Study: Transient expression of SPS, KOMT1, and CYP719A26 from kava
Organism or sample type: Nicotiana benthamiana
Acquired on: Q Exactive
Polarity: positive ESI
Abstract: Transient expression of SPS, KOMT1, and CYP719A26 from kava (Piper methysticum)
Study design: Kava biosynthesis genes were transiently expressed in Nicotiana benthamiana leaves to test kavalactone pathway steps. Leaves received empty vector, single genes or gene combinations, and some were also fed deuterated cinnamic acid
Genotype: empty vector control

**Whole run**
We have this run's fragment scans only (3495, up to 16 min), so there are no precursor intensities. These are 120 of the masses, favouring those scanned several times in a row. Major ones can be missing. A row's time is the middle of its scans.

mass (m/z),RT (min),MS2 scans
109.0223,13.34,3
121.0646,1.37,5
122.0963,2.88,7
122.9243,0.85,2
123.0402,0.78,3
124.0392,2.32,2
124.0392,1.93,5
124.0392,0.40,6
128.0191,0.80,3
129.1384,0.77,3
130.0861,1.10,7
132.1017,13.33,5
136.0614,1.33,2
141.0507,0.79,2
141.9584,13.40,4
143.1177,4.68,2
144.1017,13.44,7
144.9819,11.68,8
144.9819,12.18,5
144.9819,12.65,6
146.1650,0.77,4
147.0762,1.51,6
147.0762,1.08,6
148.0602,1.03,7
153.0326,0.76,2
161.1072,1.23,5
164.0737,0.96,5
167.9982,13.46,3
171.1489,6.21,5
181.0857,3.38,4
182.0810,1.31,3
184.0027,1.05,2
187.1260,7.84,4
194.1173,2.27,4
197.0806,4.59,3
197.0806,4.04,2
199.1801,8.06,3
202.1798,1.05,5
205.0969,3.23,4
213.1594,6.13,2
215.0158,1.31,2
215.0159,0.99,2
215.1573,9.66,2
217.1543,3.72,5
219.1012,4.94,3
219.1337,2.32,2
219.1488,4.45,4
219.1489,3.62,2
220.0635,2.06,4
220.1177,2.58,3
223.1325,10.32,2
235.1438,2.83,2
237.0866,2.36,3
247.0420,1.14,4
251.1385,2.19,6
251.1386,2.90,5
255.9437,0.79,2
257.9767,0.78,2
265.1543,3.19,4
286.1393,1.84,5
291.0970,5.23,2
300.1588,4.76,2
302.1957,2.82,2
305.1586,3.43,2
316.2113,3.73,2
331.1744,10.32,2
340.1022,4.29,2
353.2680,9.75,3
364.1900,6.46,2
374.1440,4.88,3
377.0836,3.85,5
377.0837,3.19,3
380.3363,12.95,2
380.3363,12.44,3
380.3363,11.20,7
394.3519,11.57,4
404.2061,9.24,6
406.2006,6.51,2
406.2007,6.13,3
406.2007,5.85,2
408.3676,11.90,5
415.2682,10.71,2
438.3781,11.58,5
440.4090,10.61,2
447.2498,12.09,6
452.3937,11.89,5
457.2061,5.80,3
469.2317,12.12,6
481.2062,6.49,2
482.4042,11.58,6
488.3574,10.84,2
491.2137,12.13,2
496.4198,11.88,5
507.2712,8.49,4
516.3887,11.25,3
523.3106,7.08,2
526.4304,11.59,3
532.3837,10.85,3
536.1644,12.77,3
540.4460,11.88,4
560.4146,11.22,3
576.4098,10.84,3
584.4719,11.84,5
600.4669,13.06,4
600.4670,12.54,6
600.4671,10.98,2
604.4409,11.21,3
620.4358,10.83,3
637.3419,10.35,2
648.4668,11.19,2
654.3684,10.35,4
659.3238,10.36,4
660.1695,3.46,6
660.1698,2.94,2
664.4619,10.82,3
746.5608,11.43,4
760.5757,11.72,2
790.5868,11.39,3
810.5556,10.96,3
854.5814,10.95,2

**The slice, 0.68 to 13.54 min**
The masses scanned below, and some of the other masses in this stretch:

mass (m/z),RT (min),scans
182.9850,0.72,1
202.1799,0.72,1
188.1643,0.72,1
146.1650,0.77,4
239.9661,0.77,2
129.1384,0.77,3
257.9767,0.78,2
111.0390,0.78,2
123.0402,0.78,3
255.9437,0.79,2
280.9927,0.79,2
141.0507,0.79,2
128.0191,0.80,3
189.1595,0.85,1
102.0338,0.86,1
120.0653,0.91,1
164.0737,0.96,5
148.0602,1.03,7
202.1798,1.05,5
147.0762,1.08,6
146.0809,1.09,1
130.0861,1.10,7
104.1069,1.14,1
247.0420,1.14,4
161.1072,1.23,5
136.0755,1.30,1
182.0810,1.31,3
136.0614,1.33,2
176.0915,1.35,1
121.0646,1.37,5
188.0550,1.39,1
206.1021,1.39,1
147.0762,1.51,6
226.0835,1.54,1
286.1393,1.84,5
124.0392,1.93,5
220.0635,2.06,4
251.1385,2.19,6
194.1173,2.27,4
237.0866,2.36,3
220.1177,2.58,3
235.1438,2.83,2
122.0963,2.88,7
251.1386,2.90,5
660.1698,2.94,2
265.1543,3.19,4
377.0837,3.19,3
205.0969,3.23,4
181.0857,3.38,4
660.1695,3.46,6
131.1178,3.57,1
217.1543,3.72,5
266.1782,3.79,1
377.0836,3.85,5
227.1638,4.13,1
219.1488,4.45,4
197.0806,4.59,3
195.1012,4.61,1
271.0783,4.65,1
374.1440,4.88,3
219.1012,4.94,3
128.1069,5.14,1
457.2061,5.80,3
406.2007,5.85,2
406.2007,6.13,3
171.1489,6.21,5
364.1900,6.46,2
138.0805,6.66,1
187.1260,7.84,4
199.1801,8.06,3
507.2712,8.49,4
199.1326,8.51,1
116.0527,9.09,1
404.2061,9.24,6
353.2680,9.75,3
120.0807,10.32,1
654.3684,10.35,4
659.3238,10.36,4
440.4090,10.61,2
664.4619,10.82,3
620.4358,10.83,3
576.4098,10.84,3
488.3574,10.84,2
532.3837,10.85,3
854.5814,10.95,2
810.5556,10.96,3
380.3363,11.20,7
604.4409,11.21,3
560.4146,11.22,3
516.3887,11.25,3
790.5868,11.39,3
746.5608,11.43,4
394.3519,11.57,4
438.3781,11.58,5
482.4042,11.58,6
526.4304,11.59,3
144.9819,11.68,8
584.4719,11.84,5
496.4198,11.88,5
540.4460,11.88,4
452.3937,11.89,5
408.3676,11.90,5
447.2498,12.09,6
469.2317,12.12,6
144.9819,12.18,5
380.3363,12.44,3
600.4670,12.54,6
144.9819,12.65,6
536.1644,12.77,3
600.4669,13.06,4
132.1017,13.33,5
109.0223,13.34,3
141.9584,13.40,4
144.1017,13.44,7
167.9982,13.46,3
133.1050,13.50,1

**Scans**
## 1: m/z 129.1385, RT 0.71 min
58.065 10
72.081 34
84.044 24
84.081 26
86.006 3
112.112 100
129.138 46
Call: Ion formula C7H17N2+; adduct and structure open. Estimated probability 1.00.
Annotated peaks: 58.065: C3H8N+ loss of C4H9N; 72.081: C4H10N+ loss of C3H7N; 84.081: C5H10N+ loss of C2H7N; 112.112: C7H14N+ loss of NH3; 129.138: precursor

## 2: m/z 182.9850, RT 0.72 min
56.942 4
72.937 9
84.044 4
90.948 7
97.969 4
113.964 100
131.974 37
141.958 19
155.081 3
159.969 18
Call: Reads as inorganic or metal-containing ion. Estimated probability 0.80.

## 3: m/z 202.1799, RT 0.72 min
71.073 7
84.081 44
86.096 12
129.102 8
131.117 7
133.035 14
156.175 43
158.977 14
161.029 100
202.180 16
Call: Ion formula probably C11H24NO2+. Much of the strong signal is not assigned to this ion.

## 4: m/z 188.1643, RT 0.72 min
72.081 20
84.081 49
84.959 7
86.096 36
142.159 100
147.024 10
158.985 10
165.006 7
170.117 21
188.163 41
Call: C10H22NO2+; most likely C10H21NO2 as [M+H]+. No structure assigned. Estimated probability 0.95. Class: Carboxylic acids and derivatives.
Annotated peaks: 72.081: C4H10N+ loss of C6H12O2; 84.081: C5H10N+ loss of C5H12O2; 86.096: C5H12N+ loss of C5H10O2; 142.159: C9H20N+ loss of CH2O2; 188.163: precursor

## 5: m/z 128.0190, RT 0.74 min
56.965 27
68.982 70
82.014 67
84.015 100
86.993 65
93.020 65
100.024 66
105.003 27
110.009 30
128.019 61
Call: Reads as magnesium adduct ion (MgC3H6NO3+). Estimated probability 0.69.

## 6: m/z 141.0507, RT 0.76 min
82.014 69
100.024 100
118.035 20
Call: Reads as magnesium adduct ion (MgC4H9N2O2+). Estimated probability 0.66.

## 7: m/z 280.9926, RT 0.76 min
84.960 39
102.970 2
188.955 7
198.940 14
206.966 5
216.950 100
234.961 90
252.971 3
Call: Reads as inorganic or metal-containing ion. Estimated probability 0.80.

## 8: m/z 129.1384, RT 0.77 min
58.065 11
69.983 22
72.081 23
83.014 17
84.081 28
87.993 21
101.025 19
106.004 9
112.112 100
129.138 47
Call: C7H17N2+; most likely C7H16N2 as [M+H]+. No structure assigned. Estimated probability 0.86. Class: Organonitrogen compounds.
Chance of each structure for C7H16N2 [M+H]+: 3-pyrrolidin-1-ylpropan-1-amine, NCCCN1CCCC1, p=0.19; 1,5-diazonane, C1CCNCCCNC1, p=0.03; other, p=0.78
Annotated peaks: 58.065: C3H8N+ loss of C4H9N; 72.081: C4H10N+ loss of C3H7N; 84.081: C5H10N+ loss of C2H7N; 112.112: C7H14N+ loss of NH3; 129.138: precursor

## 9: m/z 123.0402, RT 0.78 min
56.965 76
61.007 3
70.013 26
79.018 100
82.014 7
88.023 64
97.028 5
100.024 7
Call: Reads as magnesium adduct ion (MgC4H7N2O+). Estimated probability 0.75.

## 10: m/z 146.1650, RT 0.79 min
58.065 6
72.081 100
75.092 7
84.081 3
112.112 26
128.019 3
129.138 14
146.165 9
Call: spermidine, C7H19N3, [M+H]+, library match (level 2). SMILES NCCCCNCCCN Stereochemistry is not determined. (Organic nitrogen compounds / Organonitrogen compounds).
Annotated peaks: 58.065: C3H8N+ loss of C4H12N2; 72.081: C4H10N+ (*CCCCN); 75.092: C3H11N2+ loss of C4H9N; 129.138: C7H17N2+ loss of NH3; 146.165: precursor

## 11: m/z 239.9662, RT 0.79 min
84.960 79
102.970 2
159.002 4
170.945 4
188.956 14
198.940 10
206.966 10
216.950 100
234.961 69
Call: Reads as inorganic or metal-containing ion. Estimated probability 0.80.

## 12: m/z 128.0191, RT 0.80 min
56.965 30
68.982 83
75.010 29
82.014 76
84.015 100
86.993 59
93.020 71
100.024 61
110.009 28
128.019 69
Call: Reads as magnesium adduct ion (MgC3H6NO3+). Estimated probability 0.69.

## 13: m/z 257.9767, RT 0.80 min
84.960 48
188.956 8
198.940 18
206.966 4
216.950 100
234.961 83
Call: Reads as inorganic or metal-containing ion. Estimated probability 0.80.

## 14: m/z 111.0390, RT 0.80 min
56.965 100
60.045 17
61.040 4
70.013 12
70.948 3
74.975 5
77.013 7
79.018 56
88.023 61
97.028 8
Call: Small ions: 60.045 C2H6NO+.

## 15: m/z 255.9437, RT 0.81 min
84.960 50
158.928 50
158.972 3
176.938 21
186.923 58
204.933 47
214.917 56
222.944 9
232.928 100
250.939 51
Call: Reads as inorganic or metal-containing ion. Estimated probability 0.80.

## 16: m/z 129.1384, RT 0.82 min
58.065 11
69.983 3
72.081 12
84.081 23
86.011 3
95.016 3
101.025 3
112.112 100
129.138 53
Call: Elutes with scan 10, and the two masses fit one molecule, C7H19N3, as [M+H]+ there and [M+H-NH3]+ here. The ion is then C7H17N2+.
Annotated peaks: 58.065: C3H8N+ loss of C4H9N; 72.081: C4H10N+ loss of C3H7N; 84.081: C5H10N+ loss of C2H7N; 112.112: C7H14N+ loss of NH3; 129.138: precursor

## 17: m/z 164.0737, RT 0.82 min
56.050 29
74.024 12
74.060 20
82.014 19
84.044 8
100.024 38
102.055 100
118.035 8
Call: Likely S-methylmethionine, C[S+](C)CCC(N)C(=O)O (C6H14NO2S, [M]+). Estimated probability 0.80.
Chance of each structure for C6H14NO2S [M]+: S-methylmethionine, C[S+](C)CCC(N)C(=O)O, p=0.80; other, p=0.20
Annotated peaks: 56.050: C3H6N+ loss of C3H8O2S; 74.024: C2H4NO2+ loss of C4H10S; 74.060: C3H8NO+ loss of C3H6OS; 84.044: C4H6NO+; 102.055: C4H8NO2+ (*CCC(N)C(=O)O)

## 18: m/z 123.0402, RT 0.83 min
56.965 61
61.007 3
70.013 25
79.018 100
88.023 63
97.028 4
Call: Reads as magnesium adduct ion (MgC4H7N2O+). Estimated probability 0.75.

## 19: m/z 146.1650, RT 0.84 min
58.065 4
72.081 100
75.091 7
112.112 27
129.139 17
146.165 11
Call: Neutral formula C7H19N3 ([M+H]+); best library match spermidine, SMILES NCCCCNCCCN. Compound class: Organic nitrogen compounds / Organonitrogen compounds.
Annotated peaks: 58.065: C3H8N+ loss of C4H12N2; 72.081: C4H10N+ (*CCCCN); 75.091: C3H11N2+ loss of C4H9N; 129.139: C7H17N2+ loss of NH3; 146.165: precursor

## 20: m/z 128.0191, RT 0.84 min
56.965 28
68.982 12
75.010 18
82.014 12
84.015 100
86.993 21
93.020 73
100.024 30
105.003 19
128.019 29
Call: Reads as magnesium adduct ion (MgC3H6NO3+). Estimated probability 0.69.

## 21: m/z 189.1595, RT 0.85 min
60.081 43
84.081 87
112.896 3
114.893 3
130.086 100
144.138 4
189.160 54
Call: Ion formula C9H21N2O2+; adduct and structure open. Estimated probability 1.00.
Annotated peaks: 60.081: C3H10N+ loss of C6H11NO2; 84.081: C5H10N+ loss of C4H11NO2; 130.086: C6H12NO2+ loss of C3H9N; 144.138: C8H18NO+ loss of CH3NO; 189.160: precursor

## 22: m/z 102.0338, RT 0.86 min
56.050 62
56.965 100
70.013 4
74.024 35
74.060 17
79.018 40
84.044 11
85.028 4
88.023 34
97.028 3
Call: No annotation.

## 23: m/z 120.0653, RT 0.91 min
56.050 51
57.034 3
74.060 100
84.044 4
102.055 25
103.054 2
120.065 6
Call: C4H10NO3+; most likely C4H9NO3 as [M+H]+. No structure assigned. Estimated probability 1.00. Class: Carboxylic acids and derivatives.
Chance of each structure for C4H9NO3 [M+H]+: threonine, CC(O)C(N)C(=O)O, p=0.16; other, p=0.84
Annotated peaks: 56.050: C3H6N+ loss of CH2O2 + H2O; 74.060: C3H8NO+ loss of CH2O2; 84.044: C4H6NO+ loss of 2 H2O; 102.055: C4H8NO2+ loss of H2O; 120.065: precursor

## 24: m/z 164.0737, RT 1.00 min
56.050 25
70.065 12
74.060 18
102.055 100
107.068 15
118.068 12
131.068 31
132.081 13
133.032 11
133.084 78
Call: Ion formula C6H14NO2S+; adduct and structure open. Estimated probability 0.97.
Annotated peaks: 56.050: C3H6N+ loss of C3H8O2S; 70.065: C4H8N+ loss of C2H6O2S; 74.060: C3H8NO+ loss of C3H6OS; 102.055: C4H8NO2+ loss of C2H6S; 118.068: C5H12NS+ loss of CH2O2; 133.032: C5H9O2S+ loss of CH5N

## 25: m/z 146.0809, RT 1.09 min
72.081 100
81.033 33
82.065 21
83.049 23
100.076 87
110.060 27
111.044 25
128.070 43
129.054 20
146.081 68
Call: C6H12NO3+; most likely C6H11NO3 as [M+H]+. No structure assigned. Estimated probability 0.87.
Annotated peaks: 72.081: C4H10N+ loss of C2H2O3; 81.033: C5H5O+; 82.065: C5H8N+ loss of CH2O2 + H2O; 83.049: C5H7O+ loss of CH5NO2; 100.076: C5H10NO+ loss of CH2O2; 110.060: C6H8NO+ loss of 2 H2O; 111.044: C6H7O2+ loss of H2O + NH3; 128.070: C6H10NO2+ loss of H2O; 129.054: C6H9O3+ loss of NH3; 146.081: precursor

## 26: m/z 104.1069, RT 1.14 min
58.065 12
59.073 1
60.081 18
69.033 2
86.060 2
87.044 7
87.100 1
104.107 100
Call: [M]+ of C5H14NO: Choline, C[N+](C)(C)CCO. Estimated probability 0.95. Class: Organonitrogen compounds.
Chance of each structure for C5H14NO [M]+: Choline, C[N+](C)(C)CCO, p=0.95; other, p=0.05
Annotated peaks: 58.065: C3H8N+ dimethyliminium; 60.081: C3H10N+ protonated trimethylamine; 104.107: precursor

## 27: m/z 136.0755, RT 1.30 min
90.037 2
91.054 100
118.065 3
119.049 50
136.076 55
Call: Ion formula C8H10NO+; adduct and structure open. May be an in-source fragment. Estimated probability 1.00.
Annotated peaks: 91.054: C7H7+ loss of CH3NO; 119.049: C8H7O+ loss of NH3; 136.076: precursor

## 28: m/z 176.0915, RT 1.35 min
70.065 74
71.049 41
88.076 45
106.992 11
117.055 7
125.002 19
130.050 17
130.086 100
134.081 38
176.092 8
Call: C7H14NO4+; most likely C7H13NO4 as [M+H]+. No structure assigned. Estimated probability 0.99.
Chance of each structure for C7H13NO4 [M+H]+: 5-acetamido-2-hydroxypentanoic acid, CC(=O)NCCCC(O)C(=O)O, p=0.11; 2-acetamido-5-hydroxypentanoic acid, CC(=O)NC(CCCO)C(=O)O (in silico), p=0.07; other, p=0.82
Annotated peaks: 70.065: C4H8N+ loss of C3H6O4; 71.049: C4H7O+ loss of C3H7NO3; 88.076: C4H10NO+ loss of C3H4O3; 117.055: C5H9O3+ loss of C2H5NO; 130.050: C5H8NO3+ loss of C2H6O; 130.086: C6H12NO2+ loss of CH2O2; 134.081: C5H12NO3+ loss of C2H2O; 176.092: precursor

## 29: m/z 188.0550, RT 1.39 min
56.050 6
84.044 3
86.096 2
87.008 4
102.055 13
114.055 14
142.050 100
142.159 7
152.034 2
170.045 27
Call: Ion formula C7H10NO5+; adduct and structure open. Estimated probability 1.00.
Chance of each structure for C7H9NO5 [M+H]+: Macpca, O=C(O)CC(=O)NC1(C(=O)O)CC1, p=0.25; other, p=0.75
Annotated peaks: 56.050: C3H6N+ loss of C4H4O5; 102.055: C4H8NO2+ loss of C3H2O3; 114.055: C5H8NO2+ loss of C2H2O3; 142.050: C6H8NO3+ loss of CH2O2; 170.045: C7H8NO4+ loss of H2O

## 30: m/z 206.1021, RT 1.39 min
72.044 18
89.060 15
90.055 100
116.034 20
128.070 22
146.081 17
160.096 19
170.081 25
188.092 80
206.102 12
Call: C8H16NO5+; most likely C8H15NO5 as [M+H]+. No structure assigned. Estimated probability 1.00. Class: Carboxylic acids and derivatives.
Chance of each structure for C8H15NO5 [M+H]+: 3-[(2,3-dihydroxy-3-methylbutanoyl)amino]propanoic acid, CC(C)(O)C(O)C(=O)NCCC(=O)O, p=0.12; 3-[(2,4-dihydroxy-3-methylbutanoyl)amino]propanoic acid, CC(CO)C(O)C(=O)NCCC(=O)O, p=0.05; other, p=0.83
Annotated peaks: 72.044: C3H6NO+ loss of C5H10O4; 89.060: C4H9O2+ loss of C4H7NO3; 90.055: C3H8NO2+ loss of C5H8O3; 116.034: C4H6NO3+ loss of C4H10O2; 128.070: C6H10NO2+ loss of C2H6O3; 146.081: C6H12NO3+ loss of C2H4O2; 160.096: C7H14NO3+ loss of CH2O2; 170.081: C8H12NO3+ loss of 2 H2O; 188.092: C8H14NO4+ loss of H2O; 206.102: precursor

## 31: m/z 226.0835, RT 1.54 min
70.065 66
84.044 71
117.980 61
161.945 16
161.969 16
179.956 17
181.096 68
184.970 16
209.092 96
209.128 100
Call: Small ions: 84.044 C4H6NO+, 70.065 C4H8N+.

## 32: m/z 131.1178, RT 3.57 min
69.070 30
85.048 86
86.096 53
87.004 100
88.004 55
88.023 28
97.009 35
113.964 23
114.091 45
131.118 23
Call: C6H15N2O+; most likely C6H14N2O as [M+H]+. No structure assigned. Much of the strong signal is not assigned to this ion.

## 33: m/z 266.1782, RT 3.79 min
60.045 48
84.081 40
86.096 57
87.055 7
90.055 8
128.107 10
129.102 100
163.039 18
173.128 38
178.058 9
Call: Small ions: 90.055 C3H8NO2+, 86.096 C5H12N+, 60.045 C2H6NO+.

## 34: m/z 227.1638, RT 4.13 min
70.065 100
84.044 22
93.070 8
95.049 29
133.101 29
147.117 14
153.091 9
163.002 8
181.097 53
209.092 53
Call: Small ions: 95.049 C6H7O+, 93.070 C7H9+.

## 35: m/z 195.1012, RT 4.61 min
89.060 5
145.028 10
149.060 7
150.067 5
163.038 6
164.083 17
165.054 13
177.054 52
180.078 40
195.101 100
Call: Ion formula C11H15O3+; adduct and structure open. Estimated probability 1.00.
Annotated peaks: 149.060: C9H9O2+ loss of C2H6O; 164.083: C10H12O2+•; 165.054: C9H9O3+ loss of C2H6; 180.078: C10H12O3+•; 195.101: precursor

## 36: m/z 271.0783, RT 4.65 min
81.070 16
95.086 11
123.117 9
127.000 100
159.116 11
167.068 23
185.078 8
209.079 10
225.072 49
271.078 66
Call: C10H16NaO7+; most likely C10H16O7 as [M+Na]+. No structure assigned. Estimated probability 0.89.
Annotated peaks: 81.070: C6H9+ loss of C4H7NaO7; 95.086: C7H11+ loss of C3H5NaO7; 127.000: C3H4NaO4+ loss of C7H12O3; 167.068: C7H12NaO3+ loss of C3H4O4; 185.078: C7H14NaO4+ loss of C3H2O3; 209.079: C9H14NaO4+ loss of CH2O3; 271.078: precursor

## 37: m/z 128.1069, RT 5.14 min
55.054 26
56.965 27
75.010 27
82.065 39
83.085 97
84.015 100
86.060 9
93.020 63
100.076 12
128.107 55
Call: Ion formula C7H14NO+; adduct and structure open.

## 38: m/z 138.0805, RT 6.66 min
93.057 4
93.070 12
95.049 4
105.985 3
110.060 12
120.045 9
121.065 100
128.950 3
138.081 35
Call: Small ions: 110.060 C6H8NO+, 93.070 C7H9+.

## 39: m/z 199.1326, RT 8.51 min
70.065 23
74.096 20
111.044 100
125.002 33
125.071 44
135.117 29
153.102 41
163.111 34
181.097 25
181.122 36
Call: Precursor loses H2O to 181.122, 2 H2O to 163.111, CH2O2 + H2O to 135.117. Small ions: 153.102 C8H13N2O+, 135.117 C10H15+, 125.071 C6H9N2O+, 111.044 C6H7O2+, 74.096 C4H12N+.

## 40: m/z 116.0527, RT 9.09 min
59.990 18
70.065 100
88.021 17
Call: C5H10NS+; most likely C5H9NS as [M+H]+. No structure assigned. Estimated probability 0.86.
Chance of each structure for C5H9NS [M+H]+: Butyl isothiocyanate, CCCCN=C=S, p=0.11; butyl thiocyanate, CCCCSC#N, p=0.03; other, p=0.86
Annotated peaks: 59.990: CH2NS+ loss of C4H8; 70.065: C4H8N+ loss of CH2S; 88.021: C3H6NS+ loss of C2H4

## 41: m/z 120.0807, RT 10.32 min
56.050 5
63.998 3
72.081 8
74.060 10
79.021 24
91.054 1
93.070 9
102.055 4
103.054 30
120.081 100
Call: Ion formula C8H10N+; adduct and structure open.

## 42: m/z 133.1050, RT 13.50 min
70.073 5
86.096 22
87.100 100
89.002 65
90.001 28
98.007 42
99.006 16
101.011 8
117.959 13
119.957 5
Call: Ion formula C6H14NO2+; adduct and structure open. The selected precursor is its M+1 isotope peak.

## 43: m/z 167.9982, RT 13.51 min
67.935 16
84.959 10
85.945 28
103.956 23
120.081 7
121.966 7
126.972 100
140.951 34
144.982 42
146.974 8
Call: Reads as inorganic or metal-containing ion. Estimated probability 0.80.

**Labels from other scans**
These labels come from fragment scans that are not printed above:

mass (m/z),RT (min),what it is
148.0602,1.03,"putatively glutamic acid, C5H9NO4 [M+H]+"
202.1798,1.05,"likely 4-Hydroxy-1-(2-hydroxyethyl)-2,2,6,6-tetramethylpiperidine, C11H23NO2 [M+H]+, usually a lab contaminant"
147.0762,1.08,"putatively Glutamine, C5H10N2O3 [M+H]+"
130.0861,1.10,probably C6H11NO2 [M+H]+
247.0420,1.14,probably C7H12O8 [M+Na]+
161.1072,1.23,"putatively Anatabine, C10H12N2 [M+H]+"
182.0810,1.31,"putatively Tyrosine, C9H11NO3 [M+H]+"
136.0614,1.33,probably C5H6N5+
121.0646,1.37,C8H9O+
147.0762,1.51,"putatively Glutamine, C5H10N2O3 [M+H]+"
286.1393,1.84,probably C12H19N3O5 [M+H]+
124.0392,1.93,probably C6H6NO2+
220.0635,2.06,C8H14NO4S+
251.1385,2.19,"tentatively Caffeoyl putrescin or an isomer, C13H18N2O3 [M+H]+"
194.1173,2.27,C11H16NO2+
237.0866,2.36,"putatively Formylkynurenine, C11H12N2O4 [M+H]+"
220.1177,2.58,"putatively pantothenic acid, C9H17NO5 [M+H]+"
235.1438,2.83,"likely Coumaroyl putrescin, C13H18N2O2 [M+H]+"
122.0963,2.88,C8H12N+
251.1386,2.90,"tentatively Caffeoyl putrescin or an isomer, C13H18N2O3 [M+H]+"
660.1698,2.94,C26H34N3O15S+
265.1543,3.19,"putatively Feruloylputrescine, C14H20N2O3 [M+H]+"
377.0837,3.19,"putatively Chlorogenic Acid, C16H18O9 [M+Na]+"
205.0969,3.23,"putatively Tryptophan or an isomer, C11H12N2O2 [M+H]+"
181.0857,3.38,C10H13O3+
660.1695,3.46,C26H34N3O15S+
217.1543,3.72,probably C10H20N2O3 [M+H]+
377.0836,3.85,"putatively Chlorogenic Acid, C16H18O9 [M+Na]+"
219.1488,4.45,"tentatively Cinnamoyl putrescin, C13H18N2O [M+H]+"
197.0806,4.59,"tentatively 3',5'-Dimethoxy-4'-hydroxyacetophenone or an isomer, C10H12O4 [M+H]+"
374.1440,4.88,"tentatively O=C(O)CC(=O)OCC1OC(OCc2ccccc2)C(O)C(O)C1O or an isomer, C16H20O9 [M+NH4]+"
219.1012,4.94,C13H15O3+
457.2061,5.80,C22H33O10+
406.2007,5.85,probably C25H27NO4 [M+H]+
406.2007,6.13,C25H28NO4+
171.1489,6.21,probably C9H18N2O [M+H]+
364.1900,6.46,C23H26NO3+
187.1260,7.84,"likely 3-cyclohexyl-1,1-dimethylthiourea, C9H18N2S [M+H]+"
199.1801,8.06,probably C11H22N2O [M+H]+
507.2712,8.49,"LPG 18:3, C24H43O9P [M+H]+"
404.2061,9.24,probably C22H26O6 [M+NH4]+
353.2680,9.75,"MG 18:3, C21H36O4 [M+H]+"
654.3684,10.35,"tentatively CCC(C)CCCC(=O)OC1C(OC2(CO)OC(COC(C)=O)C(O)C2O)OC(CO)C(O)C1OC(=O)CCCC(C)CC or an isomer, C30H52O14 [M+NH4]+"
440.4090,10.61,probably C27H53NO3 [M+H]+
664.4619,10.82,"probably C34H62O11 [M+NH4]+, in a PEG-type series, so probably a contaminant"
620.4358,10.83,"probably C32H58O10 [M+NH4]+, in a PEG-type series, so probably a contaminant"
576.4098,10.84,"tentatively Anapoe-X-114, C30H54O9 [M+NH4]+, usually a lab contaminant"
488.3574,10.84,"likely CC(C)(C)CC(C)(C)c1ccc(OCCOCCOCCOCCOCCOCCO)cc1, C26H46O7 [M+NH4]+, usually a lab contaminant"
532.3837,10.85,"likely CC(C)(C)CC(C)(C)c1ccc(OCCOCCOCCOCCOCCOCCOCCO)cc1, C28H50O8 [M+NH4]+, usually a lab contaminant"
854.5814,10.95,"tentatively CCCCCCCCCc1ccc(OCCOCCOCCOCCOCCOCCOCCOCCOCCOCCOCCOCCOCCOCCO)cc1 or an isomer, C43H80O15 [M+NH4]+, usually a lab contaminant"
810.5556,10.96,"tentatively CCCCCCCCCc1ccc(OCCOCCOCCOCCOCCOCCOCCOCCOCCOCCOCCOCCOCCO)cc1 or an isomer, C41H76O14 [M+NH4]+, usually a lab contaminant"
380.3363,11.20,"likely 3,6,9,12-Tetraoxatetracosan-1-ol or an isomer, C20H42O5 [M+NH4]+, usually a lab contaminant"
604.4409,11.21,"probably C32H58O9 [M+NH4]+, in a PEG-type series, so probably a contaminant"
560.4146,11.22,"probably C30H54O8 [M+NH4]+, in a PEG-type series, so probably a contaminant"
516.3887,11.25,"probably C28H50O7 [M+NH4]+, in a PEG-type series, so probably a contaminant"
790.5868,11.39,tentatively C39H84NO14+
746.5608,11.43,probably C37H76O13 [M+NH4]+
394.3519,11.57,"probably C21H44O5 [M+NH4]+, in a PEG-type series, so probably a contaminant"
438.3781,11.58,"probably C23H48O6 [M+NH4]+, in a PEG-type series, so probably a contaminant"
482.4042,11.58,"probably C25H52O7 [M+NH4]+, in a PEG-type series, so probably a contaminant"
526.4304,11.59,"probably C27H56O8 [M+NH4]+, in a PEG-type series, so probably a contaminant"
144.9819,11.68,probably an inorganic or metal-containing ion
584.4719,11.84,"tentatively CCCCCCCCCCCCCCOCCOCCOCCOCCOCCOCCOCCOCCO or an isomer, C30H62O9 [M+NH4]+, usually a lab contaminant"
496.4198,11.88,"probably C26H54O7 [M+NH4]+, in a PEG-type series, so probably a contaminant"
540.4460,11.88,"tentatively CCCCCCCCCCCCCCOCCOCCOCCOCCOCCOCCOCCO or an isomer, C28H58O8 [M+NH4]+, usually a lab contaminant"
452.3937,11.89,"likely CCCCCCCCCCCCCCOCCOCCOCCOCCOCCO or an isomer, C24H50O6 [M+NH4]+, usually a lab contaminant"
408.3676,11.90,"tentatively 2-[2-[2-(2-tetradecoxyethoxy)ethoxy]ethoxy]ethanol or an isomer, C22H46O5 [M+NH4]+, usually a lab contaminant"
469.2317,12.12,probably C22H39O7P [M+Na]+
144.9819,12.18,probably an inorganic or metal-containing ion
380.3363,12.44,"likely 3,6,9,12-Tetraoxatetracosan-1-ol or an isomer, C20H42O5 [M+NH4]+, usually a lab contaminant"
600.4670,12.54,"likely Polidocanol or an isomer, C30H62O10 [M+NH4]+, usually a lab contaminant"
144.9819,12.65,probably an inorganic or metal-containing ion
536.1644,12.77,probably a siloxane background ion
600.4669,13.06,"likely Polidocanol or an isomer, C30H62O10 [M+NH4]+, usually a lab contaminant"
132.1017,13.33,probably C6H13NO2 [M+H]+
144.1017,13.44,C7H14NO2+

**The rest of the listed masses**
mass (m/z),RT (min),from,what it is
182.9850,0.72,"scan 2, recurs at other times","probably an inorganic or metal-containing ion (perhaps background, or a peak's tail)"
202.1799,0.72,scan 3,tentatively C11H24NO2+ (the spectrum may be mixed)
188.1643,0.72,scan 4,probably C10H21NO2 [M+H]+
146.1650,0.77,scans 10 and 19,"putatively spermidine, C7H19N3 [M+H]+"
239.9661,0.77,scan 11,probably an inorganic or metal-containing ion
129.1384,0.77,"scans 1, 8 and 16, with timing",probably [M+H-NH3]+ of the molecule that gives 146.1650 (putatively spermidine)
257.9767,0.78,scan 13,probably an inorganic or metal-containing ion
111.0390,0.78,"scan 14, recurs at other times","no label (perhaps background, or a peak's tail)"
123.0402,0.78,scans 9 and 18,probably a magnesium adduct ion
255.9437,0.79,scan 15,probably an inorganic or metal-containing ion
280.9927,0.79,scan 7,probably an inorganic or metal-containing ion
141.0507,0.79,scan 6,probably a magnesium adduct ion
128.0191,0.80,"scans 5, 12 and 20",probably a magnesium adduct ion
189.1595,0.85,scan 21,C9H21N2O2+
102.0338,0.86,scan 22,no label
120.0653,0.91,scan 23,probably C4H9NO3 [M+H]+
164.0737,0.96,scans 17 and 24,"likely S-methylmethionine, C6H14NO2S [M]+"
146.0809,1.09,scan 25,probably C6H11NO3 [M+H]+
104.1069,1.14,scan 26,"Choline, C5H14NO [M]+"
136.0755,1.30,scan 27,C8H10NO+
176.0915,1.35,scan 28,probably C7H13NO4 [M+H]+
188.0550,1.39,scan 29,C7H10NO5+
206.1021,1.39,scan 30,probably C8H15NO5 [M+H]+
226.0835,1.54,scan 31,no label
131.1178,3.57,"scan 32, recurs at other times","probably C6H14N2O [M+H]+ (the spectrum may be mixed) (perhaps background, or a peak's tail)"
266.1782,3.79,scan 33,no label
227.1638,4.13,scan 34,no label
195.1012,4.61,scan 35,C11H15O3+
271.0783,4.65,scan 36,probably C10H16O7 [M+Na]+
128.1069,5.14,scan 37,probably C7H14NO+
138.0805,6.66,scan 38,no label
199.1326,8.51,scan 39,no label
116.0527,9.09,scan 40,probably C5H9NS [M+H]+
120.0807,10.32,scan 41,probably C8H10N+
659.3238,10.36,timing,probably [M+Na]+ of the molecule that gives 654.3684 (C30H52O14)
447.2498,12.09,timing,probably [M+H]+ of the molecule that gives 469.2317 (C22H39O7P)
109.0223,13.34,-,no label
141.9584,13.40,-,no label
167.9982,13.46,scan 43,probably an inorganic or metal-containing ion
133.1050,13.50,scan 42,perhaps an isotope peak of C6H14NO2+

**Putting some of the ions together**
- At 0.77 min, 2 masses probably come from one molecule, putatively spermidine (C7H19N3): 146.1650 [M+H]+ and 129.1384 [M+H-NH3]+.
- At 10.35 min, 2 masses probably come from one molecule, tentatively CCC(C)CCCC(=O)OC1C(OC2(CO)OC(COC(C)=O)C(O)C2O)OC(CO)C(O)C1OC(=O)CCCC(C)CC or an isomer (C30H52O14): 654.3684 [M+NH4]+ and 659.3238 [M+Na]+.
- At 12.12 min, 2 masses probably come from one molecule, C22H39O7P: 469.2317 [M+Na]+ and 447.2498 [M+H]+.